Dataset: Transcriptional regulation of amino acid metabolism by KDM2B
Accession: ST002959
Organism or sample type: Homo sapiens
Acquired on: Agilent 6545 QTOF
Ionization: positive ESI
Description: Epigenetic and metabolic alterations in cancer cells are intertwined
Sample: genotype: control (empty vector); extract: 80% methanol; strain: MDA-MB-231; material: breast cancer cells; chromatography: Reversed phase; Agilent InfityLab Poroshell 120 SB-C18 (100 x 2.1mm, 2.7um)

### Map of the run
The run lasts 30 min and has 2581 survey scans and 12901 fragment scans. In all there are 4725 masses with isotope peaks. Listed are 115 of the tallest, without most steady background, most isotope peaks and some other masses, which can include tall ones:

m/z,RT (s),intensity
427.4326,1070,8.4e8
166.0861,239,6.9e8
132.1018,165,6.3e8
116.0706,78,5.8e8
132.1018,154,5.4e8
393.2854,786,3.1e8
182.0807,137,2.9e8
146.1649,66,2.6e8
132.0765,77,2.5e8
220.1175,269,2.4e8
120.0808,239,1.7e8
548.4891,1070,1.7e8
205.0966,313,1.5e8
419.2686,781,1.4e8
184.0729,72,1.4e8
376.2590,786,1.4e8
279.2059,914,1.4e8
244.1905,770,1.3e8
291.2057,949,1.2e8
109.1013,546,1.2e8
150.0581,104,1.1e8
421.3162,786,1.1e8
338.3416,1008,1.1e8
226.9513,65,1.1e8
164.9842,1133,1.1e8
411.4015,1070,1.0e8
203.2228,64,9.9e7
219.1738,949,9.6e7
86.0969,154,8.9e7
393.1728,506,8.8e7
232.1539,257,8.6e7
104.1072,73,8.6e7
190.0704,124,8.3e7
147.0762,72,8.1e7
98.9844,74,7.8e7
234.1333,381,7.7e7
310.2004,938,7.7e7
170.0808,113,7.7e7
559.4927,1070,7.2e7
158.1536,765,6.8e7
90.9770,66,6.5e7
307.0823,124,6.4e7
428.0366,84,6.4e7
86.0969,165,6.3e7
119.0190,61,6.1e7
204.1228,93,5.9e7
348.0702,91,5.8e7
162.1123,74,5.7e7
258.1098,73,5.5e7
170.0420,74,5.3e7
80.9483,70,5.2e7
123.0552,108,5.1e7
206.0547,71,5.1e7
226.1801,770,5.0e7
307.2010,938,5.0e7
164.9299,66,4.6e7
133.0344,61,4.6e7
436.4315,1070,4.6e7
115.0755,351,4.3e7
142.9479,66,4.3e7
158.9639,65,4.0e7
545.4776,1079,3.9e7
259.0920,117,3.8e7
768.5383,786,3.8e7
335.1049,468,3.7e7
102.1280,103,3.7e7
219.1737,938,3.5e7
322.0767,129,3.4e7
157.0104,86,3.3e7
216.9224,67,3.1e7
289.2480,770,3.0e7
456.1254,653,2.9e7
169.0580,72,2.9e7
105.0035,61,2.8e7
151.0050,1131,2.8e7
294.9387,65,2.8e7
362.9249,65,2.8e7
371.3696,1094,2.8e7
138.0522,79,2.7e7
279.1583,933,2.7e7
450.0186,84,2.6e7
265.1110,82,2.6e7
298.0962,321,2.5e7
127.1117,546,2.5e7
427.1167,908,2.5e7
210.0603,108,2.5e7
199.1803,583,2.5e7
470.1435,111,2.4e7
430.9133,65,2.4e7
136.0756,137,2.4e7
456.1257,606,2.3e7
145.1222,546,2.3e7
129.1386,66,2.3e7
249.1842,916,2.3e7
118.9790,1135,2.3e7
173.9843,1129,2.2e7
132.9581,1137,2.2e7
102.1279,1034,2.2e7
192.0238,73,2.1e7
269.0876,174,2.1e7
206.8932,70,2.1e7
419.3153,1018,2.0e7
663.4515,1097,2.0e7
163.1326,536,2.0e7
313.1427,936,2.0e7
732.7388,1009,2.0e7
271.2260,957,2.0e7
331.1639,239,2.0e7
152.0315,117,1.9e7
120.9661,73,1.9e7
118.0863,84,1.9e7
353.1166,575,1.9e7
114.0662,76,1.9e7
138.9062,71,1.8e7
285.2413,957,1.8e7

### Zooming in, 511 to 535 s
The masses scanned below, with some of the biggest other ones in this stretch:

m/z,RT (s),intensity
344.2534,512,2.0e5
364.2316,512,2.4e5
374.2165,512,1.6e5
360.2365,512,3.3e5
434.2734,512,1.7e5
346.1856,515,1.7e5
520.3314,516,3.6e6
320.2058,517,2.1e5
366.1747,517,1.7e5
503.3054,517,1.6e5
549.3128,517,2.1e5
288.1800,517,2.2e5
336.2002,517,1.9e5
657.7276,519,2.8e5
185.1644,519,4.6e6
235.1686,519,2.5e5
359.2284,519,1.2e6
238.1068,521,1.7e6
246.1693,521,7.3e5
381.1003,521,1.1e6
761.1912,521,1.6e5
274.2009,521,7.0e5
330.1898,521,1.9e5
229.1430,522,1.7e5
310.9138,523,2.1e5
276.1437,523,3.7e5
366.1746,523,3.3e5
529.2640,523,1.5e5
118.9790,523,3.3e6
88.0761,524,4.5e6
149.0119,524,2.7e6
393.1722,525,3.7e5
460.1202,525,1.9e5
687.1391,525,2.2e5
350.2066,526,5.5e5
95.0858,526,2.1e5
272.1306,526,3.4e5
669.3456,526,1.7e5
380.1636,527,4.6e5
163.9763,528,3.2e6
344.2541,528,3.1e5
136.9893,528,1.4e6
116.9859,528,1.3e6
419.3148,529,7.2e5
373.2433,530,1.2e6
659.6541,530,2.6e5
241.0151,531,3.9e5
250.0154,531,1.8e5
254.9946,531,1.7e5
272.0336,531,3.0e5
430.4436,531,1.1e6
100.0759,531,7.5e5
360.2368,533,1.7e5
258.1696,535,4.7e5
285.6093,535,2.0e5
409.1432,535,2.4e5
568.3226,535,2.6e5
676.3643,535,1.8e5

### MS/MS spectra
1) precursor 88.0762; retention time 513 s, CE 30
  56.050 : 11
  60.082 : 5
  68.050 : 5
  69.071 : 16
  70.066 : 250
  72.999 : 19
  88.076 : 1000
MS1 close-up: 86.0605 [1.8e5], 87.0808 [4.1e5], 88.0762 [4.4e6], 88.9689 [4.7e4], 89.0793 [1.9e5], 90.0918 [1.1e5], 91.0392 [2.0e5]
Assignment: Composition C4H10NO+; not identified further.
Candidates, with the chance of each: Diethanolamine, OCCNCCO as [M+H-H2O]+, p=0.28; 1,2-dimethylaziridin-2-ol, CN1CC1(C)O as [M+H]+, p=0.05; 2-(1-Aziridinyl)ethanol, OCCN1CC1 as [M+H]+, p=0.04; other, p=0.63
Fragment ions: 56.050 C3H6N+ (loss of CH4O); 70.066 C4H8N+ (loss of H2O); 88.076 precursor

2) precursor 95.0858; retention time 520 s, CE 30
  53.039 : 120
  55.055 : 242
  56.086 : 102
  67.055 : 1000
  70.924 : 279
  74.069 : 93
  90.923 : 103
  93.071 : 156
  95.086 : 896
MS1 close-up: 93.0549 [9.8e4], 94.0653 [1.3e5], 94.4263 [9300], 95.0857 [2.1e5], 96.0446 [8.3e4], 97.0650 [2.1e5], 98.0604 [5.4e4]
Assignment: Composition C7H11+; not identified further.
Fragment ions: 53.039 C4H5+ (loss of C3H6); 55.055 C4H7+ (loss of C3H4); 67.055 C5H7+ (loss of C2H4); 95.086 precursor

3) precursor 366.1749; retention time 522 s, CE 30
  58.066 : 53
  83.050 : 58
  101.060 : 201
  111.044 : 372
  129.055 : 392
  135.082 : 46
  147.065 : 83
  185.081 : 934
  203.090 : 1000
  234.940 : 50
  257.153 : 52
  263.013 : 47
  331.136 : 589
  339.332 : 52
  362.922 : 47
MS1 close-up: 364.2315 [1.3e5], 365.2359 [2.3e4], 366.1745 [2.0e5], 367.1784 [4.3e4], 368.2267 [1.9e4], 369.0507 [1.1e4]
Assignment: Likely formula C15H24O9 ([M+NH4]+, ion C15H28NO9+).
Candidates for C15H24O9 [M+NH4]+, with the chance of each: O=C(O)CCCCC(=O)OCC(CO)OC(=O)CCCCC(=O)O, p=0.30; O=C(O)CCCCC(=O)OCC(O)COC(=O)CCCCC(=O)O (in silico), p=0.10; other, p=0.60
Fragment ions: 83.050 C5H7O+; 101.060 C5H9O2+; 111.044 C6H7O2+; 129.055 C6H9O3+; 135.082 C9H11O+; 147.065 C6H11O4+; 185.081 C9H13O4+

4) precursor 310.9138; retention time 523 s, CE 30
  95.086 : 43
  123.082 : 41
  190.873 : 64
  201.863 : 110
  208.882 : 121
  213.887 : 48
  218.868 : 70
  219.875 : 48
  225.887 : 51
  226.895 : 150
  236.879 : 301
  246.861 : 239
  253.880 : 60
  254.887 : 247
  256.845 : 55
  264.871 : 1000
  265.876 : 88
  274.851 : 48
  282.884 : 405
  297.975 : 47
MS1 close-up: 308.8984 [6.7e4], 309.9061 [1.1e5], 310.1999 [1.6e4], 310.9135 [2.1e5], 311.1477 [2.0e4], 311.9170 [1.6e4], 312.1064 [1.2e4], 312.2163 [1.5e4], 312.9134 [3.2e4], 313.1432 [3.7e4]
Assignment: Reads as inorganic or metal-containing ion.

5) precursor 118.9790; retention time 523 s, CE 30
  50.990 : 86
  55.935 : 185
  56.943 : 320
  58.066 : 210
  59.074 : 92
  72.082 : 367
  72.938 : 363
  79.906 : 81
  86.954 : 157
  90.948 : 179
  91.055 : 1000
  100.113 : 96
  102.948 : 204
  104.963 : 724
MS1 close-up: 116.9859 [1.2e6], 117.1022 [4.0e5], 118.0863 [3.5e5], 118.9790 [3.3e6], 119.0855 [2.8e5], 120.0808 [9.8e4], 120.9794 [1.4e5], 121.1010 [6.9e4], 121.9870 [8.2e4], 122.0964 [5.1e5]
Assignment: Reads as inorganic or metal-containing ion. A better scan would help confirm this.

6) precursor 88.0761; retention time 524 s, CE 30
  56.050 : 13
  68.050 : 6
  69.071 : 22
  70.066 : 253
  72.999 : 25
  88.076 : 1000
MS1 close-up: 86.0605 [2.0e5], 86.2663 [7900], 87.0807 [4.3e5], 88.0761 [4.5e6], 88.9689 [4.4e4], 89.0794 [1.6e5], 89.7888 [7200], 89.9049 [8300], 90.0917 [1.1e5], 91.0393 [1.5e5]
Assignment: Composition C4H10NO+; not identified further.
Candidates, with the chance of each: Diethanolamine, OCCNCCO as [M+H-H2O]+, p=0.28; 1,2-dimethylaziridin-2-ol, CN1CC1(C)O as [M+H]+, p=0.05; 2-(1-Aziridinyl)ethanol, OCCN1CC1 as [M+H]+, p=0.04; other, p=0.63
Fragment ions: 56.050 C3H6N+ (loss of CH4O); 70.066 C4H8N+ (loss of H2O); 88.076 precursor

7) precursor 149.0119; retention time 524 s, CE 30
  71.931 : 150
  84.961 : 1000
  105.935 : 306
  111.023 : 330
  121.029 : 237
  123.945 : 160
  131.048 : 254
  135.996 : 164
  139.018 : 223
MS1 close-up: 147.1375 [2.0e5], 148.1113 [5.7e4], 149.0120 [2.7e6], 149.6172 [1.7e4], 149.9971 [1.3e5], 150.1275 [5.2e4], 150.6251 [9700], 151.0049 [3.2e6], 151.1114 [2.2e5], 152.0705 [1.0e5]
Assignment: Reads as inorganic or metal-containing ion. A better scan would help confirm this.

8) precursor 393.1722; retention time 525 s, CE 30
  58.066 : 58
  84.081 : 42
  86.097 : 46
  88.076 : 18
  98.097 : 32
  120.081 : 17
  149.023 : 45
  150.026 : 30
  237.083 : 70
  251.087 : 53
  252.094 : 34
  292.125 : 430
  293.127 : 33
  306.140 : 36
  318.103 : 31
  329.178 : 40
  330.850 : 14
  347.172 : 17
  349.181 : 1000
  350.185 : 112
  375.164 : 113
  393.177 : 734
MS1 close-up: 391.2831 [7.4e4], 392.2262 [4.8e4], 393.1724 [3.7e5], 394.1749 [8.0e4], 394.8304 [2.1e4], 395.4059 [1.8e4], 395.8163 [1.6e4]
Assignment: Level 2: Sparfloxacin | C19H22F2N4O3 | [M+H]+ | CC1CN(c2c(F)c(N)c3c(=O)c(C(=O)O)cn(C4CC4)c3c2F)CC(C)N1. Belongs to Quinolines and derivatives.
Fragment ions: 58.066 C3H8N+; 84.081 C5H10N+; 98.097 C6H12N+; 251.087 C17H12FO+; 292.125 C18H15FN3+; 375.164 C19H21F2N4O2+ (loss of H2O); 393.177 precursor

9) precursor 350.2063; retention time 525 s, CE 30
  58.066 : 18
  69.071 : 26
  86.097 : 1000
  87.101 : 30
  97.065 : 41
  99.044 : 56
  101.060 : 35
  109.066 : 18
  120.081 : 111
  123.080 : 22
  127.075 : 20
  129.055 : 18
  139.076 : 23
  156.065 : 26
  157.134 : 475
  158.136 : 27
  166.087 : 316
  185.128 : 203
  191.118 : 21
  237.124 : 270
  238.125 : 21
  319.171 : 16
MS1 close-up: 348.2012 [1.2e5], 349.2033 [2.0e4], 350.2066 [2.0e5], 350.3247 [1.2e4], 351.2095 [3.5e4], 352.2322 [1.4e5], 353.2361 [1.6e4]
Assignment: [M+H]+ of C18H27N3O4; probably Ile-Ala-Phe, CCC(C)C(N)C(=O)NC(C)C(=O)NC(Cc1ccccc1)C(=O)O or a near isomer. Class: Polypeptides.
Fragment ions: 86.097 C5H12N+; 97.065 C6H9O+; 99.044 C5H7O2+; 120.081 C8H10N+; 157.134 C8H17N2O+; 166.087 C9H12NO2+; 185.128 C9H17N2O2+; 237.124 C12H17N2O3+

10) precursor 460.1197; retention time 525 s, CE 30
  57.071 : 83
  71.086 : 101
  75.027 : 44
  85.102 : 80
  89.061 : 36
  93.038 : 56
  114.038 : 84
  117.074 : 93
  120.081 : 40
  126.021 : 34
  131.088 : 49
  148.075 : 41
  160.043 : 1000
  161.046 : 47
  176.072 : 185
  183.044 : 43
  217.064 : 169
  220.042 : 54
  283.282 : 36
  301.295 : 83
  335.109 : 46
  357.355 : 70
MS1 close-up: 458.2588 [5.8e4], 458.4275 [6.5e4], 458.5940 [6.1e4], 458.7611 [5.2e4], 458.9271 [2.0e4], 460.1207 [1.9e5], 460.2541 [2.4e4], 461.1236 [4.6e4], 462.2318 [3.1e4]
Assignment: Tentative composition C18H26N3O7S2+.
Candidates for C18H25N3O7S2 [M+H]+, with the chance of each: CC1(C)SC(C(NC(=O)Cc2ccccc2)C(=O)NCCS(=O)(=O)O)NC1C(=O)O (in silico), p=0.13; other, p=0.87
Fragment ions: 57.071 C4H9+; 71.086 C5H11+; 75.027 C3H7S+; 85.102 C6H13+; 93.038 C3H9OS+; 114.038 C5H8NS+; 117.074 C6H13S+; 148.075 C9H10NO+; 160.043 C6H10NO2S+; 176.072 C10H10NO2+

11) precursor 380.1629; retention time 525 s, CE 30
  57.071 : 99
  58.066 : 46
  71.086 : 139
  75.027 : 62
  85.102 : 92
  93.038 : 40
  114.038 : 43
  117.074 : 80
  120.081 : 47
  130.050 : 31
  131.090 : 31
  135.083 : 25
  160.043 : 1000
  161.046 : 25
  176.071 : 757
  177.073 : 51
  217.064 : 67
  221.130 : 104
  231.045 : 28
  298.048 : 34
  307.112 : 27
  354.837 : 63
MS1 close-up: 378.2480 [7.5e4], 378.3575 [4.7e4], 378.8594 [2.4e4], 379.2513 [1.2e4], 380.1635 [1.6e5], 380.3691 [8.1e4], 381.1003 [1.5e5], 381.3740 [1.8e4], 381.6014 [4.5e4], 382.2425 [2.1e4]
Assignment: Tentative formulas, best first: C18H26N3O4S+, score 0.60. If right, neutral C18H25N3O4S, [M+H]+. If C18H26N3O4S+: assigned product ions: 221.130 C12H17N2O2+, 176.071 C10H10NO2+, 160.043 C6H10NO2S+, 120.081 C8H10N+, 117.074 C6H13S+, 114.038 C5H8NS+, 93.038 C3H9OS+, 85.102 C6H13+, 75.027 C3H7S+, 71.086 C5H11+, 58.066 C3H8N+, 57.071 C4H9+. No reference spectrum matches.

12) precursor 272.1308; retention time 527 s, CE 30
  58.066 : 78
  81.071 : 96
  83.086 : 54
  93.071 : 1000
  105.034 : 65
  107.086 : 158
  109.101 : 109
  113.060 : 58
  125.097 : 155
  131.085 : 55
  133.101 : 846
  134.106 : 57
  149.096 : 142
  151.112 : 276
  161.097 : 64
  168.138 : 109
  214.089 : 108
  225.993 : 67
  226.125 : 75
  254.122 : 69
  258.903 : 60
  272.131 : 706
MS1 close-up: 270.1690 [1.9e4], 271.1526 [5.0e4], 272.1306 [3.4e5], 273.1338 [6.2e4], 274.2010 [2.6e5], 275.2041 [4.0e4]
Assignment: Tentative composition C13H22NO3S+.
Fragment ions: 58.066 C3H8N+; 81.071 C6H9+; 83.086 C6H11+; 93.071 C7H9+; 105.034 C7H5O+; 107.086 C8H11+; 109.101 C8H13+; 113.060 C6H9O2+; 125.097 C8H13O+; 131.085 C10H11+; 133.101 C10H13+; 149.096 C10H13O+; 151.112 C10H15O+; 161.097 C11H13O+; 168.138 C10H18NO+; 254.122 C13H20NO2S+ (loss of H2O); 272.131 precursor

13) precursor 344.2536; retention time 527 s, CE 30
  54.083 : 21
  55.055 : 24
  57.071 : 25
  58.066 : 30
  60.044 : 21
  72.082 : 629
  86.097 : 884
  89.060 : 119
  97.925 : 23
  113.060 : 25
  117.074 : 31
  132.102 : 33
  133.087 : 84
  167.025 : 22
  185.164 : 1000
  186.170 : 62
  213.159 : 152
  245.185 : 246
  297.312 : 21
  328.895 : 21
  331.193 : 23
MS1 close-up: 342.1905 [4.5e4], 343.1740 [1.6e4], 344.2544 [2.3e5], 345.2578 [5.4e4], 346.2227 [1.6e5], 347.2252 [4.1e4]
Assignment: Composition C17H34N3O4+; not identified further. Class: Polypeptides.
Fragment ions: 72.082 C4H10N+; 86.097 C5H12N+

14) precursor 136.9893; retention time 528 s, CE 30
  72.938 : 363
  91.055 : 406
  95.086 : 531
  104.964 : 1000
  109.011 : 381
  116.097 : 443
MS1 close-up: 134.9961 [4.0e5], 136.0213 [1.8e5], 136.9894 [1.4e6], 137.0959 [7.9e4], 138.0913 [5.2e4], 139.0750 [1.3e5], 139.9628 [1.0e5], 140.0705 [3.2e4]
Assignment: Probably not a sample metabolite as such: iron adduct ion, FeC2H9O3+.

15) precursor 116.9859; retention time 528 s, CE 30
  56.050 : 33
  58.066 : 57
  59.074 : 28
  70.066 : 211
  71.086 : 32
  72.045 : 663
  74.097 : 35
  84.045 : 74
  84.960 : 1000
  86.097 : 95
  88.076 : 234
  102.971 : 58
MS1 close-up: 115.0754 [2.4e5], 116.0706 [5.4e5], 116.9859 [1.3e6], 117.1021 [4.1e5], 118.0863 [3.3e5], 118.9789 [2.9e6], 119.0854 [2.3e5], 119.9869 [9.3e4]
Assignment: Precursor loses CH4O to 84.960. No formula scored well. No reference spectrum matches.

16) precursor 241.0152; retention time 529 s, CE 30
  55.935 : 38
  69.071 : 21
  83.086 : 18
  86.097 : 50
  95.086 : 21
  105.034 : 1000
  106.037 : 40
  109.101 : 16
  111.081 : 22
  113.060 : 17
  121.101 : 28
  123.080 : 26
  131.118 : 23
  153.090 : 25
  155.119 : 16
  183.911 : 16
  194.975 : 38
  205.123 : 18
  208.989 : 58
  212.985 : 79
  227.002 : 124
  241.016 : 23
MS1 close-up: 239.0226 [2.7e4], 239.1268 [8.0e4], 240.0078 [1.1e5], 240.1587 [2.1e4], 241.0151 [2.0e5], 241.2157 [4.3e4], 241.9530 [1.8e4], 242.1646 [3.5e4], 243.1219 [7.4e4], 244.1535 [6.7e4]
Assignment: Tentative formulas, best first: C10H9O5S+, score 0.16. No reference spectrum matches.

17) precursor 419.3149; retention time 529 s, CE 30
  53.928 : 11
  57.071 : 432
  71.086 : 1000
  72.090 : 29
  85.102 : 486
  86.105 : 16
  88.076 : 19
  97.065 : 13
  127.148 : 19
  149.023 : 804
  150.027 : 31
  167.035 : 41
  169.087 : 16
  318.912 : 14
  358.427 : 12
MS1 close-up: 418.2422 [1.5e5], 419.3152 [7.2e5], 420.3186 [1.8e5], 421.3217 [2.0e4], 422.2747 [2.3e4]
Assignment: Small ions: 85.102 C6H13+, 71.086 C5H11+. No formula scored well. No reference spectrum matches.

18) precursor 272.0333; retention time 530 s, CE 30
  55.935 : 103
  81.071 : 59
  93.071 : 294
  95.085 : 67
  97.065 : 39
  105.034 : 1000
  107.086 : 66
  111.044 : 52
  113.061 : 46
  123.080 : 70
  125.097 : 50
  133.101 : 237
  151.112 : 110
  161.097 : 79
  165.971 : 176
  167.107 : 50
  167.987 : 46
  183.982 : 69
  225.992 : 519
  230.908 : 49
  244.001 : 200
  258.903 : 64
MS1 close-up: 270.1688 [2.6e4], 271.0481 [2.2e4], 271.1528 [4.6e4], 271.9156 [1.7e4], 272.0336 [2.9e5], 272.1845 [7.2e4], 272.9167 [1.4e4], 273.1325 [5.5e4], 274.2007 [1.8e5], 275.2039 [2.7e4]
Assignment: Precursor loses C2H6O to 225.992. Small ions: 111.044 C6H7O2+, 107.086 C8H11+, 93.071 C7H9+, 81.071 C6H9+. Tentative formulas, best first: C9H10N3O5S+, score 0.10. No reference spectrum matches.

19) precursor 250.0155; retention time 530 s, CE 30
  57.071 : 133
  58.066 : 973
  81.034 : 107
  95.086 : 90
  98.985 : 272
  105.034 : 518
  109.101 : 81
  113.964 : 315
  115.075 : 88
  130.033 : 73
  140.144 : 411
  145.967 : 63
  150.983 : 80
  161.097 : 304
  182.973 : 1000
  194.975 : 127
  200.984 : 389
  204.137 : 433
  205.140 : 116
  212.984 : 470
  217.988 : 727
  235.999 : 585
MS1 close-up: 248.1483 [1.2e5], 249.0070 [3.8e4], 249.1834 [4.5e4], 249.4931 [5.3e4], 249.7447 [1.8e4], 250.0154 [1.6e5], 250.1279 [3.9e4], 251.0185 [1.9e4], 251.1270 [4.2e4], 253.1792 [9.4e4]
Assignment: Small ions: 81.034 C5H5O+. No formula scored well. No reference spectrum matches.

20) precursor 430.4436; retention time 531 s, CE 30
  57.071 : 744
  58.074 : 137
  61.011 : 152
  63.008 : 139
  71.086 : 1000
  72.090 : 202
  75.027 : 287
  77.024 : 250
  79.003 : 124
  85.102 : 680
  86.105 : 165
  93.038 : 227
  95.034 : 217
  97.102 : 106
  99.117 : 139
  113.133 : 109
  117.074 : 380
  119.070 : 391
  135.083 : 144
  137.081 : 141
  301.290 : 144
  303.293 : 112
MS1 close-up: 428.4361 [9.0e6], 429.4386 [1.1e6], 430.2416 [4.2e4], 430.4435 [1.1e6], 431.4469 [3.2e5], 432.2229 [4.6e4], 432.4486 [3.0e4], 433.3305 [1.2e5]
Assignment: Small ions: 119.070 C5H11O3+, 113.133 C8H17+, 99.117 C7H15+, 97.102 C7H13+, 85.102 C6H13+, 77.024 C2H5O3+, 71.086 C5H11+. No formula scored well. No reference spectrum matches.

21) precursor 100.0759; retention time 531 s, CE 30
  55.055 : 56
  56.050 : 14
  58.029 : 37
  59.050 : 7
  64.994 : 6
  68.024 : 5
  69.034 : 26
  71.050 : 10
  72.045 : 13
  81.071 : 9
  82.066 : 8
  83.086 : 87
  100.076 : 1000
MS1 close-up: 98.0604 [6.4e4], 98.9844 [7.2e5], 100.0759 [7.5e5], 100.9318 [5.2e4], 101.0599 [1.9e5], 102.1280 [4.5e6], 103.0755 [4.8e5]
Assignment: Tentative composition C5H10NO+.
Fragment ions: 55.055 C4H7+ (loss of CH3NO); 56.050 C3H6N+ (loss of C2H4O); 58.029 C2H4NO+ (loss of C3H6); 59.050 C3H7O+ (loss of C2H3N); 69.034 C4H5O+ (loss of CH5N); 71.050 C4H7O+ (loss of CH3N); 72.045 C3H6NO+ (loss of C2H4); 82.066 C5H8N+ (loss of H2O); 100.076 precursor

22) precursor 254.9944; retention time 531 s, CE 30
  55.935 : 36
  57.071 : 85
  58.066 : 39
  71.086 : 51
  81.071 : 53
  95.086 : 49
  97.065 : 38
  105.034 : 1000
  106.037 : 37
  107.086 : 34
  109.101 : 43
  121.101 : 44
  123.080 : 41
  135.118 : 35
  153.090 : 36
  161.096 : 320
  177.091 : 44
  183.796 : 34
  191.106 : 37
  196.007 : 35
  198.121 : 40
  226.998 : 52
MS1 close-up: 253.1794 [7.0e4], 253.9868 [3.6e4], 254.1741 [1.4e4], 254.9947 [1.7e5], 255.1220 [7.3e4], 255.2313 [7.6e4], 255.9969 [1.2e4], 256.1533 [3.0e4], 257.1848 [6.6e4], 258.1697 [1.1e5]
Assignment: No formula scored well. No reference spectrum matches.

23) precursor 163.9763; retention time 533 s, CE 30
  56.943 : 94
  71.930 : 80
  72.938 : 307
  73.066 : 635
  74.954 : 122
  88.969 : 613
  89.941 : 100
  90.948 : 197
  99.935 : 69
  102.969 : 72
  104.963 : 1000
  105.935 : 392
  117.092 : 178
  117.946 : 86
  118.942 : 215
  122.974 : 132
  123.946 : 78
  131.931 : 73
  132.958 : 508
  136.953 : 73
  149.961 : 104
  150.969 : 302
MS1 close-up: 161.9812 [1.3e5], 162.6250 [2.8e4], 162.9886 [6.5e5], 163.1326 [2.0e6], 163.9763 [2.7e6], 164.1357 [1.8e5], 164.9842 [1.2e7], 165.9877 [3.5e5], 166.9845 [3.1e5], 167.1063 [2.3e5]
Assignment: Reads as inorganic or metal-containing ion.

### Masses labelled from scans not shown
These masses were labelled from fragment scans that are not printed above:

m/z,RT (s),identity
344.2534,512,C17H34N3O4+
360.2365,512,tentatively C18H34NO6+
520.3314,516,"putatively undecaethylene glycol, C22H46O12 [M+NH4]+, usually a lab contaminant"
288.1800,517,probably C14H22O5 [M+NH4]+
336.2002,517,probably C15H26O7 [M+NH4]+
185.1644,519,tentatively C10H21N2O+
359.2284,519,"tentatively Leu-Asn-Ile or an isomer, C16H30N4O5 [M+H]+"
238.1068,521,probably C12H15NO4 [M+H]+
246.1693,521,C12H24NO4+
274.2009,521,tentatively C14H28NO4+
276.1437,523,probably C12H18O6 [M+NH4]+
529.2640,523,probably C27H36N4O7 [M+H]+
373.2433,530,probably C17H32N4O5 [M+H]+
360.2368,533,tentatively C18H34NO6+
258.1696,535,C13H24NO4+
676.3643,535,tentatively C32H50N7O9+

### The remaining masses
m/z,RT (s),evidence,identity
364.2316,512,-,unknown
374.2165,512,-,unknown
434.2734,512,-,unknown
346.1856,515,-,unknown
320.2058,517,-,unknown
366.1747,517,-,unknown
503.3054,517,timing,"probably [M+H]+ of the molecule that gives 520.3314 (putatively undecaethylene glycol), usually a lab contaminant"
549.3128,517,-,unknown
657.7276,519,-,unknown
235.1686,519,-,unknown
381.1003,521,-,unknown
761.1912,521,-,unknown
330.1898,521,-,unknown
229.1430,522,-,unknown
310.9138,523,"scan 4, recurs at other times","probably an inorganic or metal-containing ion (perhaps background, or a peak's tail)"
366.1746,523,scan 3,probably C15H24O9 [M+NH4]+
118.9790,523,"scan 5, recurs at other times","probably an inorganic or metal-containing ion (perhaps background, or a peak's tail)"
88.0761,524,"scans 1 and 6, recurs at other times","C4H10NO+ (perhaps background, or a peak's tail)"
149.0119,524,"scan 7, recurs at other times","probably an inorganic or metal-containing ion (perhaps background, or a peak's tail)"
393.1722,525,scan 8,"putatively Sparfloxacin, C19H22F2N4O3 [M+H]+"
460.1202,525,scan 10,tentatively C18H26N3O7S2+
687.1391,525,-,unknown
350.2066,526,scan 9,"likely Ile-Ala-Phe or an isomer, C18H27N3O4 [M+H]+"
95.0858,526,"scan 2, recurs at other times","C7H11+ (perhaps background, or a peak's tail)"
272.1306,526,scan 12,tentatively C13H22NO3S+
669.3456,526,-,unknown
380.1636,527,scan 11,unknown
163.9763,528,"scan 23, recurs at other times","probably an inorganic or metal-containing ion (perhaps background, or a peak's tail)"
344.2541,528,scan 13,C17H34N3O4+
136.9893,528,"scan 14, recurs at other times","probably an iron adduct ion (perhaps background, or a peak's tail)"
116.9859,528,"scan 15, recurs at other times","unknown (perhaps background, or a peak's tail)"
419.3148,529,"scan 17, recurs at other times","unknown (perhaps background, or a peak's tail)"
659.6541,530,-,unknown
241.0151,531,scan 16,unknown
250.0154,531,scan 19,unknown
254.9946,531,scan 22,unknown
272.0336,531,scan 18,unknown
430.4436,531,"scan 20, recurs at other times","unknown (perhaps background, or a peak's tail)"
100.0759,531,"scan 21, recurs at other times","tentatively C5H10NO+ (perhaps background, or a peak's tail)"
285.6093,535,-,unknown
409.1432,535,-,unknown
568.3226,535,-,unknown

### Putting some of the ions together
- At 516 s, 2 masses probably come from one molecule, putatively undecaethylene glycol (C22H46O12), usually a lab contaminant: 520.3314 [M+NH4]+ and 503.3054 [M+H]+.